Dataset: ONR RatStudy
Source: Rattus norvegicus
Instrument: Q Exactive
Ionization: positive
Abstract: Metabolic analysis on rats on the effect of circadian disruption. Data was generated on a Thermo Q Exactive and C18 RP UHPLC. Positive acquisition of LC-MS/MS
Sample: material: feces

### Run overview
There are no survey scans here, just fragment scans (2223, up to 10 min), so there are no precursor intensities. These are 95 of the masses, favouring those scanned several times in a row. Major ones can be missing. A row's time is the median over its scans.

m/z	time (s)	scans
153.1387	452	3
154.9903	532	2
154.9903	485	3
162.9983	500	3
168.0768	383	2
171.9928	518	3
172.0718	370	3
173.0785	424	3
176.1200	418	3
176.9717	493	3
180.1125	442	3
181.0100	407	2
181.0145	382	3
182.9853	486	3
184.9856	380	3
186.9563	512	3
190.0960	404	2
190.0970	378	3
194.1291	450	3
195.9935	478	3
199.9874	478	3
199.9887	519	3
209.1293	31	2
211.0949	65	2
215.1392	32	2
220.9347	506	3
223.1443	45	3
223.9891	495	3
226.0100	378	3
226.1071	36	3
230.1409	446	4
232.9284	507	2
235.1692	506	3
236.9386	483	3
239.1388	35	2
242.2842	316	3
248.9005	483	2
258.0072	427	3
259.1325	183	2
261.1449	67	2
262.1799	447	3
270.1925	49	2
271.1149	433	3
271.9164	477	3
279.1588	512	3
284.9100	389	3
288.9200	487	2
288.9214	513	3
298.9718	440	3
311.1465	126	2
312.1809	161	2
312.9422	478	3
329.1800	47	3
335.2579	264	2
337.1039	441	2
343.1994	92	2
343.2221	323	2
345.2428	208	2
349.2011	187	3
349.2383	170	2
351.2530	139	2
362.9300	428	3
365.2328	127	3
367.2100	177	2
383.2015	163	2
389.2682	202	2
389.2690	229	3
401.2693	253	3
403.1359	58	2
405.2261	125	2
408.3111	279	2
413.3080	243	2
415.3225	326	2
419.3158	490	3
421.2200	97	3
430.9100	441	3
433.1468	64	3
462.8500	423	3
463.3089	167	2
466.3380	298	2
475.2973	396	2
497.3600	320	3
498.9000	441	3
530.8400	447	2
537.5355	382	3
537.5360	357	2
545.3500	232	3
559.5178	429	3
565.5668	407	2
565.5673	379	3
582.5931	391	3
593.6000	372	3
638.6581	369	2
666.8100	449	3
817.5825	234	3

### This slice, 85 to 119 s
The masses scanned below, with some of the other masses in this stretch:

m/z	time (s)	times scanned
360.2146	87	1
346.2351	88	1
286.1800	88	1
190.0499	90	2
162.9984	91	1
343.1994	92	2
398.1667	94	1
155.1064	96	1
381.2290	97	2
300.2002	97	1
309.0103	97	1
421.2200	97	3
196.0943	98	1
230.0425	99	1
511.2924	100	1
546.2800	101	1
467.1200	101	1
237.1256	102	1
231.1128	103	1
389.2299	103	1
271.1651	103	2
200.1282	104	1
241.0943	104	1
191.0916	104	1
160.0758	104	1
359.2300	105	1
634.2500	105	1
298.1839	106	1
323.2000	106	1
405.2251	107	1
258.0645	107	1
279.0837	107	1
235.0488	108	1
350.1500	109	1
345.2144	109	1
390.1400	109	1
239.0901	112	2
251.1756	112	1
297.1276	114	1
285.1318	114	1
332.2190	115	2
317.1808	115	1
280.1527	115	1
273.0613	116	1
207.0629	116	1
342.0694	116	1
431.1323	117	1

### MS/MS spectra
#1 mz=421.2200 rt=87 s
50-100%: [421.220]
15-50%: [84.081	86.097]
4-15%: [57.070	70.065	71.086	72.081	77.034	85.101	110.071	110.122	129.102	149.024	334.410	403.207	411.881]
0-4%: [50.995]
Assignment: Fragments with one fitting formula: 86.097 C5H12N+, 85.101 C6H13+, 84.081 C5H10N+, 72.081 C4H10N+, 71.086 C5H11+, 70.065 C4H8N+, 57.070 C4H9+. Commonly read as 86.097 (leucine or isoleucine immonium), 84.081 (lysine or pipecolate immonium), 70.065 (proline immonium), though other structures fit.

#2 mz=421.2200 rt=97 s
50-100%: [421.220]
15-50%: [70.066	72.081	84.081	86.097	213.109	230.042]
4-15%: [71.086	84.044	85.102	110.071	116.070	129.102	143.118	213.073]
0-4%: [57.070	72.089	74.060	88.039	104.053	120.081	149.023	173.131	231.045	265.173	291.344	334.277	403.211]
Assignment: Fragments with one fitting formula: 120.081 C8H10N+, 116.070 C5H10NO2+, 88.039 C3H6NO2+, 86.097 C5H12N+, 85.102 C6H13+, 84.081 C5H10N+, 84.044 C4H6NO+, 74.060 C3H8NO+, 72.081 C4H10N+, 71.086 C5H11+, 70.066 C4H8N+, 57.070 C4H9+. Commonly read as 86.097 (leucine or isoleucine immonium), 84.081 (lysine or pipecolate immonium), 70.066 (proline immonium), though other structures fit.

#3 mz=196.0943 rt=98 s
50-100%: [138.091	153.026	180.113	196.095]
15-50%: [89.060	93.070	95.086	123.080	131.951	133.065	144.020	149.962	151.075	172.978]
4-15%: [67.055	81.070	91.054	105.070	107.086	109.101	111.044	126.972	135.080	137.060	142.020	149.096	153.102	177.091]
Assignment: Ion formula C8H15NNaO3+; adduct and structure open. This ion alone may not settle the call.

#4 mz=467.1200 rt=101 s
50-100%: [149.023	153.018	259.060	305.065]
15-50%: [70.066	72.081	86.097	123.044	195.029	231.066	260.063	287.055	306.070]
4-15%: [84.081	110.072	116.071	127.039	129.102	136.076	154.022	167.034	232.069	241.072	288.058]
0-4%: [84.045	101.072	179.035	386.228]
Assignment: Mass differences fit C6H12O6 to 287.055. Fragments with one fitting formula: 116.071 C5H10NO2+, 86.097 C5H12N+, 84.081 C5H10N+, 72.081 C4H10N+, 70.066 C4H8N+. Commonly read as 86.097 (leucine or isoleucine immonium), 70.066 (proline immonium), though other structures fit.

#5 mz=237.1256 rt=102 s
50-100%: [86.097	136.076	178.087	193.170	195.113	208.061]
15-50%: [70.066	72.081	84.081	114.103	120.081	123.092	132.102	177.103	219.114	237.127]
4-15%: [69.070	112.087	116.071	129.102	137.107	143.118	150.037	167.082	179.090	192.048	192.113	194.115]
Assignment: Fragments with one fitting formula: 116.071 C5H10NO2+, 86.097 C5H12N+, 84.081 C5H10N+, 72.081 C4H10N+, 70.066 C4H8N+, 69.070 C5H9+. Commonly read as 86.097 (leucine or isoleucine immonium), 84.081 (lysine or pipecolate immonium), 70.066 (proline immonium), though other structures fit.

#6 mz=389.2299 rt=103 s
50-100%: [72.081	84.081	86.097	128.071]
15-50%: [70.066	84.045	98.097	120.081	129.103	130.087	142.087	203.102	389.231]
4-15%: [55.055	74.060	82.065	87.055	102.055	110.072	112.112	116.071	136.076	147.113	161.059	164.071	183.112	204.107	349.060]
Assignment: Ion C18H33N2O7+, likely [M+H]+ of C18H32N2O7; structure open. (p = 0.90). Likely class: Carboxylic acids and derivatives.
Peak assignments: 389.231 C18H33N2O7+ (precursor) | 203.102 C8H15N2O4+ | 183.112 C9H15N2O2+ | 164.071 C9H10NO2+ | 161.059 C10H9O2+ | 147.113 C6H15N2O2+ | 142.087 C7H12NO2+ | 136.076 C8H10NO+ | 130.087 C6H12NO2+ | 129.103 C6H13N2O+ | 128.071 C6H10NO2+ | 120.081 C8H10N+ | 116.071 C5H10NO2+ | 112.112 C7H14N+ | 102.055 C4H8NO2+ | 98.097 C6H12N+ | 87.055 C3H7N2O+ | 86.097 C5H12N+ | 84.081 C5H10N+ | 84.045 C4H6NO+ | 82.065 C5H8N+ | 74.060 C3H8NO+ | 72.081 C4H10N+ | 70.066 C4H8N+ | 55.055 C4H7+

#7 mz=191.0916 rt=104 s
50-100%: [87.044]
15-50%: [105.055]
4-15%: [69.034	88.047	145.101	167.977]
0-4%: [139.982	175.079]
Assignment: Ion C8H15O5+, likely [M+H]+ of C8H14O5; structure open. This scan alone may not settle the call. (p = 0.71).
Peak assignments: 105.055 C4H9O3+ loss of C4H6O2 | 87.044 C4H7O2+ | 69.034 C4H5O+

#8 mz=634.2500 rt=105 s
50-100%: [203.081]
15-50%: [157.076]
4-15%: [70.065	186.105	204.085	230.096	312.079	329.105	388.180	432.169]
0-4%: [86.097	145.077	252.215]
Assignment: Fragments with one fitting formula: 157.076 C10H9N2+, 70.065 C4H8N+.

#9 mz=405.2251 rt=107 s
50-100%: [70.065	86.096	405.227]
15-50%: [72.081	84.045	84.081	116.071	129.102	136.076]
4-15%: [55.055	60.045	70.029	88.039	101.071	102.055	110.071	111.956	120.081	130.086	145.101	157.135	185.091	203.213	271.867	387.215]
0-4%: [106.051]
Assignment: Mass differences fit H2O to 387.215. Fragments with one fitting formula: 157.135 C8H17N2O+, 145.101 C11H13+, 120.081 C8H10N+, 116.071 C5H10NO2+, 106.051 C3H8NO3+, 102.055 C4H8NO2+, 101.071 C4H9N2O+, 88.039 C3H6NO2+, 86.096 C5H12N+, 84.081 C5H10N+, 84.045 C4H6NO+, 72.081 C4H10N+, 70.065 C4H8N+, 70.029 C3H4NO+, 60.045 C2H6NO+, 55.055 C4H7+. Commonly read as 120.081 (phenylalanine immonium), 86.096 (leucine or isoleucine immonium), 84.081 (lysine or pipecolate immonium), though other structures fit. Tentative formulas, best first: C18H33N2O8+, score 0.16.

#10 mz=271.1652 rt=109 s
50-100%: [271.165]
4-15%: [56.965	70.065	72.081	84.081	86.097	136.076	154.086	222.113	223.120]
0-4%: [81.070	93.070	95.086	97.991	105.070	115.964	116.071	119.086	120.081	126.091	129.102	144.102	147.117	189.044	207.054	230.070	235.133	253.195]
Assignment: Best ion formula, uncertain: C13H23N2O4+. This ion alone may not settle the call. (p = 0.65).
Peak assignments: 271.165 C13H23N2O4+ (precursor) | 223.120 C12H17NO3+• | 222.113 C12H16NO3+ | 154.086 C8H12NO2+ | 147.117 C11H15+ | 144.102 C7H14NO2+ | 136.076 C8H10NO+ | 129.102 C6H13N2O+ | 126.091 C7H12NO+ | 120.081 C8H10N+ | 119.086 C9H11+ | 116.071 C5H10NO2+ | 105.070 C8H9+ | 95.086 C7H11+ | 93.070 C7H9+ | 86.097 C5H12N+ | 84.081 C5H10N+ | 81.070 C6H9+ | 72.081 C4H10N+ | 70.065 C4H8N+

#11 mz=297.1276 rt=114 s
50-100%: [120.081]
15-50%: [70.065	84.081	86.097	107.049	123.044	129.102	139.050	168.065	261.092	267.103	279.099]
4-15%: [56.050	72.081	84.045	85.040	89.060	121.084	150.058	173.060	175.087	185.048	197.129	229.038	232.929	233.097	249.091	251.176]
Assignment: Likely H-Phe-Met-OH, CSCCC(NC(=O)C(N)Cc1ccccc1)C(=O)O or a close isomer (C14H20N2O3S, [M+H]+). (p = 0.74). Likely class: Carboxylic acids and derivatives.
Peak assignments: 233.097 C9H17N2O3S+ loss of C5H4 | 197.129 C10H17N2O2+ loss of C4H4OS | 175.087 C10H11N2O+ | 173.060 C11H9O2+ | 168.065 C8H10NO3+ | 150.058 C5H12NO2S+ | 139.050 C6H7N2O2+ | 129.102 C6H13N2O+ | 123.044 C7H7O2+ | 120.081 C8H10N+ | 107.049 C7H7O+ | 86.097 C5H12N+ | 85.040 C3H5N2O+ | 84.081 C5H10N+ | 84.045 C4H6NO+ | 72.081 C4H10N+ | 70.065 C4H8N+ | 56.050 C3H6N+
Candidates for C14H20N2O3S [M+H]+, with the chance of each: 0.20 H-Phe-Met-OH, CSCCC(NC(=O)C(N)Cc1ccccc1)C(=O)O | 0.80 other

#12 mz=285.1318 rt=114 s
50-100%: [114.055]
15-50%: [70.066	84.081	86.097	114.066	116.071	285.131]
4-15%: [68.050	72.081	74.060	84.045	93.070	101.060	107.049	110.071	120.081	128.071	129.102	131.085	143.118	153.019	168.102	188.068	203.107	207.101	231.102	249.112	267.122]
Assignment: Mass differences fit 2 H2O to 249.112. Fragments with one fitting formula: 131.085 C10H11+, 120.081 C8H10N+, 116.071 C5H10NO2+, 114.055 C5H8NO2+, 93.070 C7H9+, 86.097 C5H12N+, 84.081 C5H10N+, 84.045 C4H6NO+, 74.060 C3H8NO+, 72.081 C4H10N+, 70.066 C4H8N+, 68.050 C4H6N+. Commonly read as 86.097 (leucine or isoleucine immonium), 84.081 (lysine or pipecolate immonium), 70.066 (proline immonium), though other structures fit.

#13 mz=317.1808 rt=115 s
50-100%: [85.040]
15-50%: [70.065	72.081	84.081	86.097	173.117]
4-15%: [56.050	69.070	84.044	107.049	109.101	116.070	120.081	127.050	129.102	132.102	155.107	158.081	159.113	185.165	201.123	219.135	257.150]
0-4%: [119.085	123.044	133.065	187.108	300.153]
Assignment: Best ion formula, uncertain: C13H25N4O5+. (p = 0.54).
Peak assignments: 257.150 C12H21N2O4+ loss of CH4N2O | 219.135 C9H19N2O4+ loss of C4H6N2O | 201.123 C9H17N2O3+ | 185.165 C10H21N2O+ | 173.117 C9H17O3+ | 159.113 C7H15N2O2+ | 158.081 C7H12NO3+ | 155.107 C9H15O2+ | 132.102 C6H14NO2+ | 129.102 C6H13N2O+ | 127.050 C5H7N2O2+ | 120.081 C8H10N+ | 116.070 C5H10NO2+ | 109.101 C8H13+ | 107.049 C7H7O+ | 86.097 C5H12N+ | 85.040 C3H5N2O+ | 84.081 C5H10N+ | 84.044 C4H6NO+ | 72.081 C4H10N+ | 70.065 C4H8N+ | 69.070 C5H9+ | 56.050 C3H6N+

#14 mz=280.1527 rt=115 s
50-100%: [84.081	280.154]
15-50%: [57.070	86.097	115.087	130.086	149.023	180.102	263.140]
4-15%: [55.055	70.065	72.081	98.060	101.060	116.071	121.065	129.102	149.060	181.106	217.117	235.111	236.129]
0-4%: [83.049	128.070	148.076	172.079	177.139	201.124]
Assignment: Best ion formula, uncertain: C15H22NO4+. This scan alone may not settle the call. (p = 0.60).
Peak assignments: 280.154 C15H22NO4+ (precursor) | 236.129 C13H18NO3+ loss of C2H4O | 180.102 C10H14NO2+ | 149.060 C9H9O2+ | 149.023 C8H5O3+ | 148.076 C9H10NO+ | 130.086 C6H12NO2+ | 128.070 C6H10NO2+ | 121.065 C8H9O+ | 116.071 C5H10NO2+ | 101.060 C5H9O2+ | 98.060 C5H8NO+ | 86.097 C5H12N+ | 84.081 C5H10N+ | 83.049 C5H7O+ | 72.081 C4H10N+ | 70.065 C4H8N+ | 57.070 C4H9+ | 55.055 C4H7+

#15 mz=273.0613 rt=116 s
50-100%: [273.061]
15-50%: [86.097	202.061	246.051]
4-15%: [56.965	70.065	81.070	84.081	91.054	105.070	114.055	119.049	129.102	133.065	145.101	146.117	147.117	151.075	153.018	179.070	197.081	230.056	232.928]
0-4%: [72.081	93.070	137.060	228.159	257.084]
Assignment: Best ion formula, uncertain: C12H9N4O4+. This scan alone may not settle the call.

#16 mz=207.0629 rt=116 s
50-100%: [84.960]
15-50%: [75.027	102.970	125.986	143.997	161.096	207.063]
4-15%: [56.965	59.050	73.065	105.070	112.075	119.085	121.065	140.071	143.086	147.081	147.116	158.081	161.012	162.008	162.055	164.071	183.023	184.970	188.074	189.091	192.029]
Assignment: Ion formula C9H12NaO4+; adduct and structure open. This scan alone may not settle the call. Some main peaks are unassigned, so the spectrum may be mixed.

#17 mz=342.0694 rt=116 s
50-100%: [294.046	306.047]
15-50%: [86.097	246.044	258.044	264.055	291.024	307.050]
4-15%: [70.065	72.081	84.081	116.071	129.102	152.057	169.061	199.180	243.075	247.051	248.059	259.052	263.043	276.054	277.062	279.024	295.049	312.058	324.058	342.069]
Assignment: Mass differences fit H2O to 324.058, 2 H2O to 306.047. Fragments with one fitting formula: 116.071 C5H10NO2+, 86.097 C5H12N+, 84.081 C5H10N+, 72.081 C4H10N+, 70.065 C4H8N+. Commonly read as 86.097 (leucine or isoleucine immonium), though other structures fit.

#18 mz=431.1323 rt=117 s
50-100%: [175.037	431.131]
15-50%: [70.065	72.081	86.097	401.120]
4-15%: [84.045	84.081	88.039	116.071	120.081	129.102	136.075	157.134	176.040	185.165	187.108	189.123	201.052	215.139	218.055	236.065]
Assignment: Fragments with one fitting formula: 116.071 C5H10NO2+, 88.039 C3H6NO2+, 86.097 C5H12N+, 84.081 C5H10N+, 84.045 C4H6NO+, 72.081 C4H10N+, 70.065 C4H8N+. Commonly read as 86.097 (leucine or isoleucine immonium), 70.065 (proline immonium), though other structures fit.

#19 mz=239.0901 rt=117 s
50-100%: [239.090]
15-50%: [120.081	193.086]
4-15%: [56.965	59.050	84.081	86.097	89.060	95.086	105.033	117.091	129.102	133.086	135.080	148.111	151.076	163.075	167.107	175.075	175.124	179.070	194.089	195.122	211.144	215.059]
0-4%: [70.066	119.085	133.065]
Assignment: Mass differences fit CH2O2 to 193.086, C2H4O2 to 179.070, CH2O2 + H2O to 175.075. Fragments with one fitting formula: 120.081 C8H10N+, 119.085 C9H11+, 95.086 C7H11+, 89.060 C4H9O2+, 86.097 C5H12N+, 84.081 C5H10N+, 70.066 C4H8N+, 59.050 C3H7O+. Commonly read as 120.081 (phenylalanine immonium), 89.060 (polyethylene glycol unit), 86.097 (leucine or isoleucine immonium), though other structures fit.

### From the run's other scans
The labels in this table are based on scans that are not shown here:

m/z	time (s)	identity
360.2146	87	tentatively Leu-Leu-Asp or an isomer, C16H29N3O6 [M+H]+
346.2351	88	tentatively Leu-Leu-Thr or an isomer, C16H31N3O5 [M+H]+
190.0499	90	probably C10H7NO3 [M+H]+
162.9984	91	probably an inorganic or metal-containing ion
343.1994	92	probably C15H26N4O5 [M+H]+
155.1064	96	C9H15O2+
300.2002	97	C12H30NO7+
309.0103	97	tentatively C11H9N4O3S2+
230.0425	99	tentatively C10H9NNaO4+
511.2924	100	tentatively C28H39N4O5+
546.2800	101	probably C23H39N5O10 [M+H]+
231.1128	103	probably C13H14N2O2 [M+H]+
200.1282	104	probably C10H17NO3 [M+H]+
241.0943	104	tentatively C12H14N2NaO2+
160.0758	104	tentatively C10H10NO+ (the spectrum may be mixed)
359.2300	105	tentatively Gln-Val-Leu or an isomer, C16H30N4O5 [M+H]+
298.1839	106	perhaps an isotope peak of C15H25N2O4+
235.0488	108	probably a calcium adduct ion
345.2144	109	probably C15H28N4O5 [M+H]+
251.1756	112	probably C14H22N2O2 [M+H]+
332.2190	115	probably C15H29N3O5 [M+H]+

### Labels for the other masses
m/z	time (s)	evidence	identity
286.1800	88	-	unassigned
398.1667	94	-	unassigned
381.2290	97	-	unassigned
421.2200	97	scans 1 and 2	unassigned
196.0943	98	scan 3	probably C8H15NNaO3+
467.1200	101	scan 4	unassigned
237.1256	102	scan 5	unassigned
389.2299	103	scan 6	probably C18H32N2O7 [M+H]+
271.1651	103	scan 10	tentatively C13H23N2O4+
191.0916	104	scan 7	probably C8H14O5 [M+H]+
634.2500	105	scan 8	unassigned
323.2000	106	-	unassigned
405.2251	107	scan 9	unassigned
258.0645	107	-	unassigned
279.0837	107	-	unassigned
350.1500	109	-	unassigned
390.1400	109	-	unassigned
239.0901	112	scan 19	unassigned
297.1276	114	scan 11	likely H-Phe-Met-OH or an isomer, C14H20N2O3S [M+H]+
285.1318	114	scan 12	unassigned
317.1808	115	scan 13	tentatively C13H25N4O5+
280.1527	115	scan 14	tentatively C15H22NO4+
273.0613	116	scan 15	tentatively C12H9N4O4+
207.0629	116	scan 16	probably C9H12NaO4+ (the spectrum may be mixed)
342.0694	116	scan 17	unassigned
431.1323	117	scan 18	unassigned